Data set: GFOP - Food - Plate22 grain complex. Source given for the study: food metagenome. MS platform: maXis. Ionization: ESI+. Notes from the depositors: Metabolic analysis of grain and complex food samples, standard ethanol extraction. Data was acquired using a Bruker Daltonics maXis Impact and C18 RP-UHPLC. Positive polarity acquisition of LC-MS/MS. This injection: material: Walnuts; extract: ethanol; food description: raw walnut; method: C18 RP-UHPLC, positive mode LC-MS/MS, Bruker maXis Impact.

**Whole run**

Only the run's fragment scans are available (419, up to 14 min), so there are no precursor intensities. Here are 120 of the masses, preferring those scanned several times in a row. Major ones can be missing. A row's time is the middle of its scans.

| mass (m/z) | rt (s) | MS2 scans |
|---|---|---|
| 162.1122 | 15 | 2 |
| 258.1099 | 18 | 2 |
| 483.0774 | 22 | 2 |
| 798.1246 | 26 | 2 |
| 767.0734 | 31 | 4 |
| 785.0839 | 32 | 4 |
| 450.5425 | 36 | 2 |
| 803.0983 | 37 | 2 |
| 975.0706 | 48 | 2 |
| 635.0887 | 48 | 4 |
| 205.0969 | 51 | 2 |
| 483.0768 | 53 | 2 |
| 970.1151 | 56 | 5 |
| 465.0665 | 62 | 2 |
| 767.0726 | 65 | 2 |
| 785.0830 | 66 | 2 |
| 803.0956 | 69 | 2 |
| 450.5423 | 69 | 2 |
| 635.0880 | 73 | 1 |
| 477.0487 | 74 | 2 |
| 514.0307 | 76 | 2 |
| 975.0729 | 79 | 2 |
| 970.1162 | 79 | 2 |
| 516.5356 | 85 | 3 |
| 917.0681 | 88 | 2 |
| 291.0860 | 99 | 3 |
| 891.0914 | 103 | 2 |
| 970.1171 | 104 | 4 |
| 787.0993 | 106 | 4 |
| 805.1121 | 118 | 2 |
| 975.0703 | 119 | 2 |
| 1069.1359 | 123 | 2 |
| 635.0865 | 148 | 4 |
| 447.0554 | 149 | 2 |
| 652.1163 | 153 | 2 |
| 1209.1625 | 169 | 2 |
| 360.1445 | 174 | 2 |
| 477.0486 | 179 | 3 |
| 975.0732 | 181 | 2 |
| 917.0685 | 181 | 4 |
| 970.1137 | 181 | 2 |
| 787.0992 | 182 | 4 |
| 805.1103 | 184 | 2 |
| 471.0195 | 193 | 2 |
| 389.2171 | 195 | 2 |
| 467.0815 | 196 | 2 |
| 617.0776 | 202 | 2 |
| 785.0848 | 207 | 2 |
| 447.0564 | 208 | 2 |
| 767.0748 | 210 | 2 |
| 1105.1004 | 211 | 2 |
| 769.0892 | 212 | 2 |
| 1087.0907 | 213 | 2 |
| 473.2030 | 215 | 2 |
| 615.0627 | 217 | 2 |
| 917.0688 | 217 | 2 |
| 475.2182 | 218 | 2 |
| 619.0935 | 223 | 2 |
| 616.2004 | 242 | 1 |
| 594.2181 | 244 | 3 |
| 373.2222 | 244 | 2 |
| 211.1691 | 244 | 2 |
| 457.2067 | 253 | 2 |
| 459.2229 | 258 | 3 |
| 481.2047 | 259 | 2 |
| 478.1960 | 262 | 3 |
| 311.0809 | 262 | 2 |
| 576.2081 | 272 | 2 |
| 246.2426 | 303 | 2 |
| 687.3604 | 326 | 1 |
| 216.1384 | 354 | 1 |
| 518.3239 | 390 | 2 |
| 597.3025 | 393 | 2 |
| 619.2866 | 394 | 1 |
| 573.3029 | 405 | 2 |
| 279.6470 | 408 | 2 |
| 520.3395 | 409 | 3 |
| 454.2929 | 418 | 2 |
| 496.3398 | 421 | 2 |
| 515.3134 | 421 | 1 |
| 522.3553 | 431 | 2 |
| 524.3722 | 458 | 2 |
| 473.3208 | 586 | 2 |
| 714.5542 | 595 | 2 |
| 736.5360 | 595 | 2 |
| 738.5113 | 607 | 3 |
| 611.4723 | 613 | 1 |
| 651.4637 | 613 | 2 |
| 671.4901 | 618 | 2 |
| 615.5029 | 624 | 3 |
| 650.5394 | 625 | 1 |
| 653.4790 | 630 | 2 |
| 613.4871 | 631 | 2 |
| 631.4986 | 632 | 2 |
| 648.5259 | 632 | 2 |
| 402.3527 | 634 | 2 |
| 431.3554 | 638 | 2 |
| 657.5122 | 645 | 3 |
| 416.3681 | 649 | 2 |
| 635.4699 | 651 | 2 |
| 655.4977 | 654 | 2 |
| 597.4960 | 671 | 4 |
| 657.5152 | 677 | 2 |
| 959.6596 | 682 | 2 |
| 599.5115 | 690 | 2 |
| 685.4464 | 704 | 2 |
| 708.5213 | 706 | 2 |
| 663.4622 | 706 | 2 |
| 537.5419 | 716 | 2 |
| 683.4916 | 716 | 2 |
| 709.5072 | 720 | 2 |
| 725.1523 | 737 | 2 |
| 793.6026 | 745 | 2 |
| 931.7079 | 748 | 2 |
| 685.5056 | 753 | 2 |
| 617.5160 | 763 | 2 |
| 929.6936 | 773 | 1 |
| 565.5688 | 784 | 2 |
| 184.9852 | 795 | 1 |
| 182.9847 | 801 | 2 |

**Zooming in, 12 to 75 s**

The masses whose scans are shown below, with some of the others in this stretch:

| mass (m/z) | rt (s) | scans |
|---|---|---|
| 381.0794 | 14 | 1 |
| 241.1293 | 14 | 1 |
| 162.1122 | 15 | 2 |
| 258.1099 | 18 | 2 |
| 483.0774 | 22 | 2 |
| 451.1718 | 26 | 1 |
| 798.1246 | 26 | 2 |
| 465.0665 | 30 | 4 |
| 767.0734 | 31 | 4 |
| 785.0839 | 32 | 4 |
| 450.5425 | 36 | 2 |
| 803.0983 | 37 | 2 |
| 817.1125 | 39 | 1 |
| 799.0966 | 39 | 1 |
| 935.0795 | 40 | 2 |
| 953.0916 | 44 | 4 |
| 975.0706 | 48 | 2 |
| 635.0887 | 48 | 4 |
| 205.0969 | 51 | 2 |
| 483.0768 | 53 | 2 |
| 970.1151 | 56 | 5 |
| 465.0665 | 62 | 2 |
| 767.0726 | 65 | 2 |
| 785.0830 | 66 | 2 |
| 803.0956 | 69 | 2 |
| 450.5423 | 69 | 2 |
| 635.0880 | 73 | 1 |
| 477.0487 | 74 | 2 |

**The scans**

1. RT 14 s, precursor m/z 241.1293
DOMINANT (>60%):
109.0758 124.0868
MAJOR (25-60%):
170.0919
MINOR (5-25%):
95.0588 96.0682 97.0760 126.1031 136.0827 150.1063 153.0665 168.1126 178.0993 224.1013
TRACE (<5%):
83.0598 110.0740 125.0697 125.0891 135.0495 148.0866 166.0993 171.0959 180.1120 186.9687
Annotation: Ion C10H17N4O3+, likely [M+H]+ of C10H16N4O3; structure open. Class: Peptidomimetics.
Annotated peaks: 97.0760 C5H9N2+ | 109.0758 C6H9N2+ | 124.0868 C6H10N3+ | 126.1031 C6H12N3+ | 153.0665 C7H9N2O2+ | 168.1126 C8H14N3O+ | 170.0919 C7H12N3O2+
Candidates for C10H16N4O3 [M+H]+, with the chance of each: Balenine, Cn1cnc(CC(NC(=O)CCN)C(=O)O)c1: 0.10 | Anserine, Cn1cncc1CC(NC(=O)CCN)C(=O)O: 0.10 | 2-(3-aminopropanoylamino)-3-(4H-imidazol-4-yl)butanoic acid, CC(C1C=NC=N1)C(NC(=O)CCN)C(=O)O: 0.05 | none of these: 0.75

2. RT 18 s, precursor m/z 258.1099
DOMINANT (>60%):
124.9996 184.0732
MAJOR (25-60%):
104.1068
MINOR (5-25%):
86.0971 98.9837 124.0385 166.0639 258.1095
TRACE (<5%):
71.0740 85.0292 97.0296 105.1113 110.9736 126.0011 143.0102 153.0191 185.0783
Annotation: Putatively Glycero-3-phosphocholine (C8H20NO6P, [M+H]+): C[N+](C)(C)CCOP(=O)([O-])OCC(O)CO The isomer LPE O-3:0 (CCCOCC(O)COP(=O)(O)OCCN) fits about as well. (Glycerophospholipids).
Annotated peaks: 86.0971 C5H12N+ | 98.9837 H4O4P+ | 104.1068 C5H14NO+ | 124.9996 C2H6O4P+ | 184.0732 C5H15NO4P+ | 258.1095 C8H21NO6P+ precursor

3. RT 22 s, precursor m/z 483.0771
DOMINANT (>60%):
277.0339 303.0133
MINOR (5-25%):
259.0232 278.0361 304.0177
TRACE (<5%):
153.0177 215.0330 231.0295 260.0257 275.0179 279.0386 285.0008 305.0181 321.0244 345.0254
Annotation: Ion C20H19O14+, likely [M+H]+ of C20H18O14; structure open.
Annotated peaks: 259.0232 C13H7O6+ | 277.0339 C13H9O7+

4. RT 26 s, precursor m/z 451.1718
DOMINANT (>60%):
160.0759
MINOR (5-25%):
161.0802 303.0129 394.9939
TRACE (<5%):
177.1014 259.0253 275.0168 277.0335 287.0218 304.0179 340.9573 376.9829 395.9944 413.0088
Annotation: Candidate ion formulas, none certain: C21H27N2O9+, score 0.18.

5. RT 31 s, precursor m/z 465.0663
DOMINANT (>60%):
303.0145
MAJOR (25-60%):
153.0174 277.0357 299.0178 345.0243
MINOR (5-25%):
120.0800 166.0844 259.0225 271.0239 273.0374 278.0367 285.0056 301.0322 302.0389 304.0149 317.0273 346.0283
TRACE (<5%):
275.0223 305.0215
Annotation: Ion formula probably C20H17O13+.

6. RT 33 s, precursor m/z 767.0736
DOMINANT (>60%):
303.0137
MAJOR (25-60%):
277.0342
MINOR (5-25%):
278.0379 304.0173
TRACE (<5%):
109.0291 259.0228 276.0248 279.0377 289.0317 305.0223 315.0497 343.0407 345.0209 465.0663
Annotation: Ion formula probably C34H23O21+. Class: Tannins.
Annotated peaks: 277.0342 C13H9O7+

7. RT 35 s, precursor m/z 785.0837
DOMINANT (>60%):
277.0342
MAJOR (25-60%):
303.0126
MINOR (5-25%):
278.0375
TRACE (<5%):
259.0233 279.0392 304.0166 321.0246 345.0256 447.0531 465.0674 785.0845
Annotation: Ion C34H25O22+, likely [M+H]+ of C34H24O22; structure open. Class: Tannins.
Annotated peaks: 277.0342 C13H9O7+ | 785.0845 C34H25O22+ precursor

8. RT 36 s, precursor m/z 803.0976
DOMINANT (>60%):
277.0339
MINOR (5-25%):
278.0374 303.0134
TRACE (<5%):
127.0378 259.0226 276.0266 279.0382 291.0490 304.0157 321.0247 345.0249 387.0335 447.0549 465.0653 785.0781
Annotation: Ion formula probably C34H27O23+.
Annotated peaks: 277.0339 C13H9O7+

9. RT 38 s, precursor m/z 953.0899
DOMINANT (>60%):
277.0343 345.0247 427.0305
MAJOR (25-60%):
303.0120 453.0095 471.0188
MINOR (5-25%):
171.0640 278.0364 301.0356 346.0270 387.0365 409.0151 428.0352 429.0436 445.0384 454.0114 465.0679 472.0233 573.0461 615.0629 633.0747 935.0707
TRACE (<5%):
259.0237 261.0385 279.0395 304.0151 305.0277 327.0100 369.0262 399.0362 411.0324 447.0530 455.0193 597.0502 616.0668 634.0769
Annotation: [M+H]+ of C41H28O27; a weak lead is O=C(O)c1cc(O)c(O)c(O)c1Oc1cc2c(c(O)c1O)-c1c(cc(O)c(O)c1O)C(=O)OCC1OC(O)C3OC(=O)c4cc(O)c(O)c(O)c4-c4c(cc(O)c(O)c4O)C(=O)OC3C1OC2=O or something close to it. Class: Tannins.
Annotated peaks: 171.0640 C8H11O4+ | 259.0237 C13H7O6+ | 261.0385 C13H9O6+ | 277.0343 C13H9O7+ | 345.0247 C16H9O9+ | 427.0305 C20H11O11+ | 429.0436 C20H13O11+ | 445.0384 C20H13O12+ | 471.0188 C21H11O13+ | 615.0629 C27H19O17+

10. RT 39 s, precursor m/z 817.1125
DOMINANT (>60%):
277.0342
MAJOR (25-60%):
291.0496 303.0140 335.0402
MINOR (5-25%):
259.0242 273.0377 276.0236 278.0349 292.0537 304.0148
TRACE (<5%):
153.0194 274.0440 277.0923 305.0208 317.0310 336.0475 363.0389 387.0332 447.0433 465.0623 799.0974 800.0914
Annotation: Ion C35H29O23+, likely [M+H]+ of C35H28O23; structure open. Class: Tannins.
Annotated peaks: 259.0242 C13H7O6+ | 277.0342 C13H9O7+ | 291.0496 C14H11O7+ | 335.0402 C15H11O9+

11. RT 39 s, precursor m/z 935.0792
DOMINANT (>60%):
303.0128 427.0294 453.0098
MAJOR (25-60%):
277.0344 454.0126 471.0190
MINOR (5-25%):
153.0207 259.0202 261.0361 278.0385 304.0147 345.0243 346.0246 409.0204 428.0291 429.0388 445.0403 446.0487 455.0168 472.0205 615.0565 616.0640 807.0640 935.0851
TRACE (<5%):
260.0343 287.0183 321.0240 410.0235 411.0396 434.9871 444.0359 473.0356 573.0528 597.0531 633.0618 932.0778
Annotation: [M+H]+ of C41H26O26; a weak lead is O=C1Oc2cc3c(c(O)c2O)-c2c(cc(O)c(O)c2O)C(=O)OC2C(O)OC4COC(=O)c5cc(c(O)c(O)c5-c5c(cc(O)c(O)c5O)C(=O)OC4C2OC3=O)Oc2c1cc(O)c(O)c2O or something close to it. Class: Tannins.
Annotated peaks: 277.0344 C13H9O7+ | 321.0240 C14H9O9+ | 345.0243 C16H9O9+ | 427.0294 C20H11O11+ | 445.0403 C20H13O12+ | 471.0190 C21H11O13+ | 807.0640 C36H23O22+ | 935.0851 C41H27O26+ precursor

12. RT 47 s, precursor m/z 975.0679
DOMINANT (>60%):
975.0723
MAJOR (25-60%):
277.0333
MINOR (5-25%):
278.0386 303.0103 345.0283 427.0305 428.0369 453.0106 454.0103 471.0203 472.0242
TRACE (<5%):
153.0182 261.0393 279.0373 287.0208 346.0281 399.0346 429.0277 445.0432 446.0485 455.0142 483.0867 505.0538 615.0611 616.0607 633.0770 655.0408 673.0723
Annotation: Ion C41H28NaO27+, likely [M+Na]+ of C41H28O27; structure open.
Annotated peaks: 153.0182 C7H5O4+ | 261.0393 C13H9O6+ | 277.0333 C13H9O7+ | 303.0103 C12H8NaO8+ | 399.0346 C19H11O10+ | 427.0305 C20H11O11+ | 428.0369 C20H12O11+• | 429.0277 C14H14NaO14+ | 471.0203 C21H11O13+ | 615.0611 C27H19O17+ | 655.0408 C25H19O21+ | 975.0723 C41H28NaO27+ precursor
Candidates for C41H28O27 [M+Na]+, with the chance of each: O=CC1OC(=O)c2cc(O)c(O)c(O)c2-c2c(cc(O)c(O)c2O)C(=O)OC1C1OC(=O)c2cc(O)c(O)c(O)c2-c2c(cc(Oc3c(C(=O)O)cc(O)c(O)c3O)c(O)c2O)C(=O)OCC1O: 0.07 | O=CC1OC(=O)c2cc(O)c(O)c(O)c2-c2c(cc(O)c(O)c2O)C(=O)OC1C1OC(=O)c2cc(O)c(O)c(O)c2-c2c(cc(O)c(Oc3c(C(=O)O)cc(O)c(O)c3O)c2O)C(=O)OCC1O: 0.05 | O=C(O)c1cc(O)c(O)c(O)c1Oc1cc2c(c(O)c1O)-c1c(cc(O)c(O)c1O)C(=O)OCC1OC(O)C3OC(=O)c4cc(O)c(O)c(O)c4-c4c(cc(O)c(O)c4O)C(=O)OC3C1OC2=O: 0.04 | O=COc1cc(O)c(O)c(O)c1Oc1cc2c(c(O)c1O)-c1c(cc(O)c(O)c1O)C(=O)OC1C(COC2=O)OC(O)C2OC(=O)c3cc(O)c(O)c(O)c3-c3c(cc(O)c(O)c3O)C(=O)OC21: 0.04 | O=C(O)c1cc(O)c(O)c(O)c1Oc1cc2c(c(O)c1O)-c1c(cc(O)c(O)c1O)C(=O)OC1C(COC2=O)OC(O)C2OC(=O)c3cc(O)c(O)c(O)c3-c3c(cc(O)c(O)c3O)C(=O)OC21: 0.04 | none of these: 0.76

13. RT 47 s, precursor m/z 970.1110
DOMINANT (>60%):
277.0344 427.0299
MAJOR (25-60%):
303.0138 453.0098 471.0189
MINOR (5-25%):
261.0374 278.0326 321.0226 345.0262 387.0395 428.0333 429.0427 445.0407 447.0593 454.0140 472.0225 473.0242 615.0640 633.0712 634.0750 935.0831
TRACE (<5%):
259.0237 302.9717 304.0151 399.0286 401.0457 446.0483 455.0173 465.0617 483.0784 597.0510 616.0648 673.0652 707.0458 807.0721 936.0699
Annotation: Ion formula C41H32NO27+; adduct and structure open. Class: Tannins.
Annotated peaks: 259.0237 C13H7O6+ | 277.0344 C13H9O7+ | 321.0226 C14H9O9+ | 387.0395 C11H15O15+ | 427.0299 C20H11O11+ | 445.0407 C20H13O12+ | 471.0189 C21H11O13+ | 597.0510 C27H17O16+ | 633.0712 C27H21O18+ | 936.0699 C40H26NO26+

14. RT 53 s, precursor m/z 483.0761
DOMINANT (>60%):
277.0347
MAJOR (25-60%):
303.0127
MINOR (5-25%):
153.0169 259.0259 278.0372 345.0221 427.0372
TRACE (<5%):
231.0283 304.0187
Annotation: Ion C20H19O14+, likely [M+H]+ of C20H18O14; structure open. Class: Tannins.
Annotated peaks: 231.0283 C12H7O5+ | 277.0347 C13H9O7+

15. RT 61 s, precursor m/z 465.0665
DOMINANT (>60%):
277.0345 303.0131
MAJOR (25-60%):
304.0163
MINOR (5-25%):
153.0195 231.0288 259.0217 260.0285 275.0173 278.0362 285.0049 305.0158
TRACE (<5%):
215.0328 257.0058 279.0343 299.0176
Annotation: Ion formula probably C20H17O13+.
Annotated peaks: 231.0288 C12H7O5+ | 275.0173 C13H7O7+ | 277.0345 C13H9O7+

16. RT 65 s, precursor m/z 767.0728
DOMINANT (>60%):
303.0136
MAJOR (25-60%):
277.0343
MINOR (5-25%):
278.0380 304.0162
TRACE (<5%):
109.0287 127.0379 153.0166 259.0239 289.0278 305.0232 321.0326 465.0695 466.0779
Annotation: Ion formula probably C34H23O21+.
Annotated peaks: 277.0343 C13H9O7+
Candidates for C34H24O22 [M+H-H2O]+, with the chance of each: Pedunculagin, O=C1OCC2OC(O)C3OC(=O)c4cc(O)c(O)c(O)c4-c4c(cc(O)c(O)c4O)C(=O)OC3C2OC(=O)c2cc(O)c(O)c(O)c2-c2c1cc(O)c(O)c2O: 0.25 | none of these: 0.75

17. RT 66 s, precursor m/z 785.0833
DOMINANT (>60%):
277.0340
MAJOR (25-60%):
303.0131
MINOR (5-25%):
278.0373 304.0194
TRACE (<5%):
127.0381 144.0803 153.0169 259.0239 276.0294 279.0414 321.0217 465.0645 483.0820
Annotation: Ion C34H25O22+, likely [M+H]+ of C34H24O22; structure open. Class: Tannins.
Annotated peaks: 277.0340 C13H9O7+

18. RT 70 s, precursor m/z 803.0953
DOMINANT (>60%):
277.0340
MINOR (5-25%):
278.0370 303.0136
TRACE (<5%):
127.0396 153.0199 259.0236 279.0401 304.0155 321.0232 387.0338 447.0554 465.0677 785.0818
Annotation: Ion formula probably C34H27O23+.
Annotated peaks: 277.0340 C13H9O7+

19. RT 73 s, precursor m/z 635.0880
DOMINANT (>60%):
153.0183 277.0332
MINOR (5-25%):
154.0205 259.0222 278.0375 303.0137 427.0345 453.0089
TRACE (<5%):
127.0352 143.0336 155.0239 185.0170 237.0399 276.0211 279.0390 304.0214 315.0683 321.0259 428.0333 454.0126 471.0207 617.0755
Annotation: Ion C27H23O18+, likely [M+H]+ of C27H22O18; structure open. Class: Tannins.
Annotated peaks: 153.0183 C7H5O4+ | 277.0332 C13H9O7+ | 427.0345 C13H15O16+

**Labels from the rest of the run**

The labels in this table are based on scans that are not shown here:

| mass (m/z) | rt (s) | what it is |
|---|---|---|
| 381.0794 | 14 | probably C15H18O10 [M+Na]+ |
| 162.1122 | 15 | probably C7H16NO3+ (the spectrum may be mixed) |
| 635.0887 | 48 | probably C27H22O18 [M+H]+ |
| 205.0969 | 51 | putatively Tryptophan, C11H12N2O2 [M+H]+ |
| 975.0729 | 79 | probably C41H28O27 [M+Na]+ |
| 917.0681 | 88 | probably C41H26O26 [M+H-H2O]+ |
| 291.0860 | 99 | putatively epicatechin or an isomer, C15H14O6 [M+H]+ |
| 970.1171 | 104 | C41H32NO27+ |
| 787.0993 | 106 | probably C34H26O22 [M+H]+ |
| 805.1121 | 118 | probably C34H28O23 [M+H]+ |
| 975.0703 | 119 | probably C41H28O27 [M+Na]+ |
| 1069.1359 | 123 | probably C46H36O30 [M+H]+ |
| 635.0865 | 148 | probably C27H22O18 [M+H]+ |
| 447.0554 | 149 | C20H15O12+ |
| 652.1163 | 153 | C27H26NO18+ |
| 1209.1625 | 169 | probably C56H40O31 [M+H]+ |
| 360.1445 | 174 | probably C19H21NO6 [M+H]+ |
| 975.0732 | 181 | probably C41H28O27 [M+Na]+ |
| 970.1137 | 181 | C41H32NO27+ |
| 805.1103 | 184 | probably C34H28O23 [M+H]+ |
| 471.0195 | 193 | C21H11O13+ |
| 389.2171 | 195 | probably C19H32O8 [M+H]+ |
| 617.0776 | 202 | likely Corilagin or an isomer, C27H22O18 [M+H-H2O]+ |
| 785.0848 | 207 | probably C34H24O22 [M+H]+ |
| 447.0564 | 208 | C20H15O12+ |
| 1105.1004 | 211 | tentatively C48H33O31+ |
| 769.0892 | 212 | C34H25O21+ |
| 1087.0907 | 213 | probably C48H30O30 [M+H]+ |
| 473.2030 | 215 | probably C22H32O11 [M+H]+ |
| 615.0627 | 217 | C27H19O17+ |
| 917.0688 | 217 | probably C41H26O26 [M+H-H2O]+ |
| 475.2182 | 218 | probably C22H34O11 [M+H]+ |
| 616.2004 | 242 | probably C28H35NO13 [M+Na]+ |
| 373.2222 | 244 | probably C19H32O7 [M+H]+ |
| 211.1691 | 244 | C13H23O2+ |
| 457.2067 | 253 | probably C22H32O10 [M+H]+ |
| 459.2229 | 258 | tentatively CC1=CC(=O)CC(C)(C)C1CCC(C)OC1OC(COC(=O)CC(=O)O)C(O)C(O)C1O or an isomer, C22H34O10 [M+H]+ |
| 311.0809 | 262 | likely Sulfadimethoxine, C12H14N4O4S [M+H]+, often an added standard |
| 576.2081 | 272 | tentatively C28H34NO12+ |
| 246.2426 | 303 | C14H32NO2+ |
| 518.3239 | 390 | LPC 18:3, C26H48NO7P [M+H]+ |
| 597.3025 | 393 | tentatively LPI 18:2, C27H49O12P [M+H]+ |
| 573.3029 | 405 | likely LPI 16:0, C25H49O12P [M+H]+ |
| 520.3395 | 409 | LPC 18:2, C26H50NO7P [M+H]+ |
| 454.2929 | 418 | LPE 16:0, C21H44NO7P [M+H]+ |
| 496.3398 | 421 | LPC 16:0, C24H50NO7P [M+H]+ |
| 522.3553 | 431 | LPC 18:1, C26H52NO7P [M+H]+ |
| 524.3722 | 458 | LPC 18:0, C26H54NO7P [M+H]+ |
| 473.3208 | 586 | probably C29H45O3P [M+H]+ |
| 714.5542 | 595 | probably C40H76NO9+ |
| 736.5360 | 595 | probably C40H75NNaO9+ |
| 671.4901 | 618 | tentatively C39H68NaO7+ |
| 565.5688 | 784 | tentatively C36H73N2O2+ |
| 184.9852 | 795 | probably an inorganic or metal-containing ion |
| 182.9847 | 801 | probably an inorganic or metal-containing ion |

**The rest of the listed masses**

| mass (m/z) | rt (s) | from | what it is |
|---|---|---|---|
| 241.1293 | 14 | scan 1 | probably C10H16N4O3 [M+H]+ |
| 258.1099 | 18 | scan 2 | putatively Glycero-3-phosphocholine or an isomer, C8H20NO6P [M+H]+ |
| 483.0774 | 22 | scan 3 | probably C20H18O14 [M+H]+ |
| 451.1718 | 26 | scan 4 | not assigned |
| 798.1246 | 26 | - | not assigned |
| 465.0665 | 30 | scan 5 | tentatively C20H17O13+ |
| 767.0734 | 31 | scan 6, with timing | probably [M+H-H2O]+ of the molecule that gives 785.0839 (C34H24O22) |
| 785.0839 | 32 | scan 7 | probably C34H24O22 [M+H]+ |
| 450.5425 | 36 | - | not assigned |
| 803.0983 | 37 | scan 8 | tentatively C34H27O23+ |
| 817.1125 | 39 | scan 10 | probably C35H28O23 [M+H]+ |
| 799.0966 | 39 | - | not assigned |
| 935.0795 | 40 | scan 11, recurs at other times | tentatively O=C1Oc2cc3c(c(O)c2O)-c2c(cc(O)c(O)c2O)C(=O)OC2C(O)OC4COC(=O)c5cc(c(O)c(O)c5-c5c(cc(O)c(O)c5O)C(=O)OC4C2OC3=O)Oc2c1cc(O)c(O)c2O or an isomer, C41H26O26 [M+H]+ (perhaps background, or a peak's tail) |
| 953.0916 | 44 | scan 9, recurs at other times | tentatively O=C(O)c1cc(O)c(O)c(O)c1Oc1cc2c(c(O)c1O)-c1c(cc(O)c(O)c1O)C(=O)OCC1OC(O)C3OC(=O)c4cc(O)c(O)c(O)c4-c4c(cc(O)c(O)c4O)C(=O)OC3C1OC2=O or an isomer, C41H28O27 [M+H]+ (perhaps background, or a peak's tail) |
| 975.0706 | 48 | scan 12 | probably C41H28O27 [M+Na]+ |
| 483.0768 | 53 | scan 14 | probably C20H18O14 [M+H]+ |
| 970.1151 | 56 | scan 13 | C41H32NO27+ |
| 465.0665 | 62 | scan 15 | tentatively C20H17O13+ |
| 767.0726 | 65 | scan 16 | tentatively C34H23O21+ |
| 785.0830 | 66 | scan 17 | probably C34H24O22 [M+H]+ |
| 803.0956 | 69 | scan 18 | tentatively C34H27O23+ |
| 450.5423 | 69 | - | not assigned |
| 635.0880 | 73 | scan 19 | probably C27H22O18 [M+H]+ |
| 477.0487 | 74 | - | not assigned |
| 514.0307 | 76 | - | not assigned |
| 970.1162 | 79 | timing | probably [M+NH4]+ of the molecule that gives 975.0729 (C41H28O27) |
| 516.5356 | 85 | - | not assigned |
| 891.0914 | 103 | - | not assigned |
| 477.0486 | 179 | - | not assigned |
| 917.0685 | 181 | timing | probably [M+H-2H2O]+ of the molecule that gives 975.0732 (C41H28O27) |
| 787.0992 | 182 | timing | probably [M+H-H2O]+ of the molecule that gives 805.1103 (C34H28O23) |
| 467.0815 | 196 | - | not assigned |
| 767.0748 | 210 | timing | probably [M+H-H2O]+ of the molecule that gives 785.0848 (C34H24O22) |
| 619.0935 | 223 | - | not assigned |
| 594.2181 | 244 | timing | probably [M+H]+ of the molecule that gives 616.2004 (C28H35NO13) |
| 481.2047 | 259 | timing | probably [M+Na]+ of the molecule that gives 459.2229 (C22H34O10) |
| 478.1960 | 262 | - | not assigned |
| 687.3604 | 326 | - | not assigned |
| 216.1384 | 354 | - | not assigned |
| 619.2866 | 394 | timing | probably [M+Na]+ of the molecule that gives 597.3025 (tentatively LPI 18:2) |
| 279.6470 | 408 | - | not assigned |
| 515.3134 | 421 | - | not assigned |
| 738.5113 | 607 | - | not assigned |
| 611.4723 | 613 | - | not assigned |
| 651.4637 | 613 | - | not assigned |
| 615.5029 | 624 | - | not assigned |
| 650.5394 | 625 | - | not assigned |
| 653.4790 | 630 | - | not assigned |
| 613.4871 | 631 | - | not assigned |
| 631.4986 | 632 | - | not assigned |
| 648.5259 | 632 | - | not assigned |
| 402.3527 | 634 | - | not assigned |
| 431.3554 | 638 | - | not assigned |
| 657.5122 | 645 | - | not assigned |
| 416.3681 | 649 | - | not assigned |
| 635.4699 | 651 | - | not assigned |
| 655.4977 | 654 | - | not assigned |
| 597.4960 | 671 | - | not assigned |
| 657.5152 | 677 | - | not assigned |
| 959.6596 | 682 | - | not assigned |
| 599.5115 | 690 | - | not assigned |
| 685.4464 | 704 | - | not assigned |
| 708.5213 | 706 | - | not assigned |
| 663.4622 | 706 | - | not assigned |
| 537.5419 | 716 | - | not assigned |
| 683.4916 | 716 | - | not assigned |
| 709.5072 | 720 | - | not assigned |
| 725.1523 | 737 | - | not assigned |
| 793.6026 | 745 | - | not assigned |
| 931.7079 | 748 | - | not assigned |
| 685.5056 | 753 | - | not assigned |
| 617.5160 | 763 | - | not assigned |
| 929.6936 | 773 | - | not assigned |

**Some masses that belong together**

- At 32 s, 2 masses probably come from one molecule, C34H24O22: 785.0839 [M+H]+ and 767.0734 [M+H-H2O]+.
- At 79 s, 2 masses probably come from one molecule, C41H28O27: 975.0729 [M+Na]+ and 970.1162 [M+NH4]+.
- At 181 s, 2 masses probably come from one molecule, C41H28O27: 975.0732 [M+Na]+ and 917.0685 [M+H-2H2O]+.
- At 184 s, 2 masses probably come from one molecule, C34H28O23: 805.1103 [M+H]+ and 787.0992 [M+H-H2O]+.
- At 207 s, 2 masses probably come from one molecule, C34H24O22: 785.0848 [M+H]+ and 767.0748 [M+H-H2O]+.
- At 242 s, 2 masses probably come from one molecule, C28H35NO13: 616.2004 [M+Na]+ and 594.2181 [M+H]+.
- At 258 s, 2 masses probably come from one molecule, tentatively CC1=CC(=O)CC(C)(C)C1CCC(C)OC1OC(COC(=O)CC(=O)O)C(O)C(O)C1O or an isomer (C22H34O10): 459.2229 [M+H]+ and 481.2047 [M+Na]+.
- At 393 s, 2 masses probably come from one molecule, tentatively LPI 18:2 (C27H49O12P): 597.3025 [M+H]+ and 619.2866 [M+Na]+.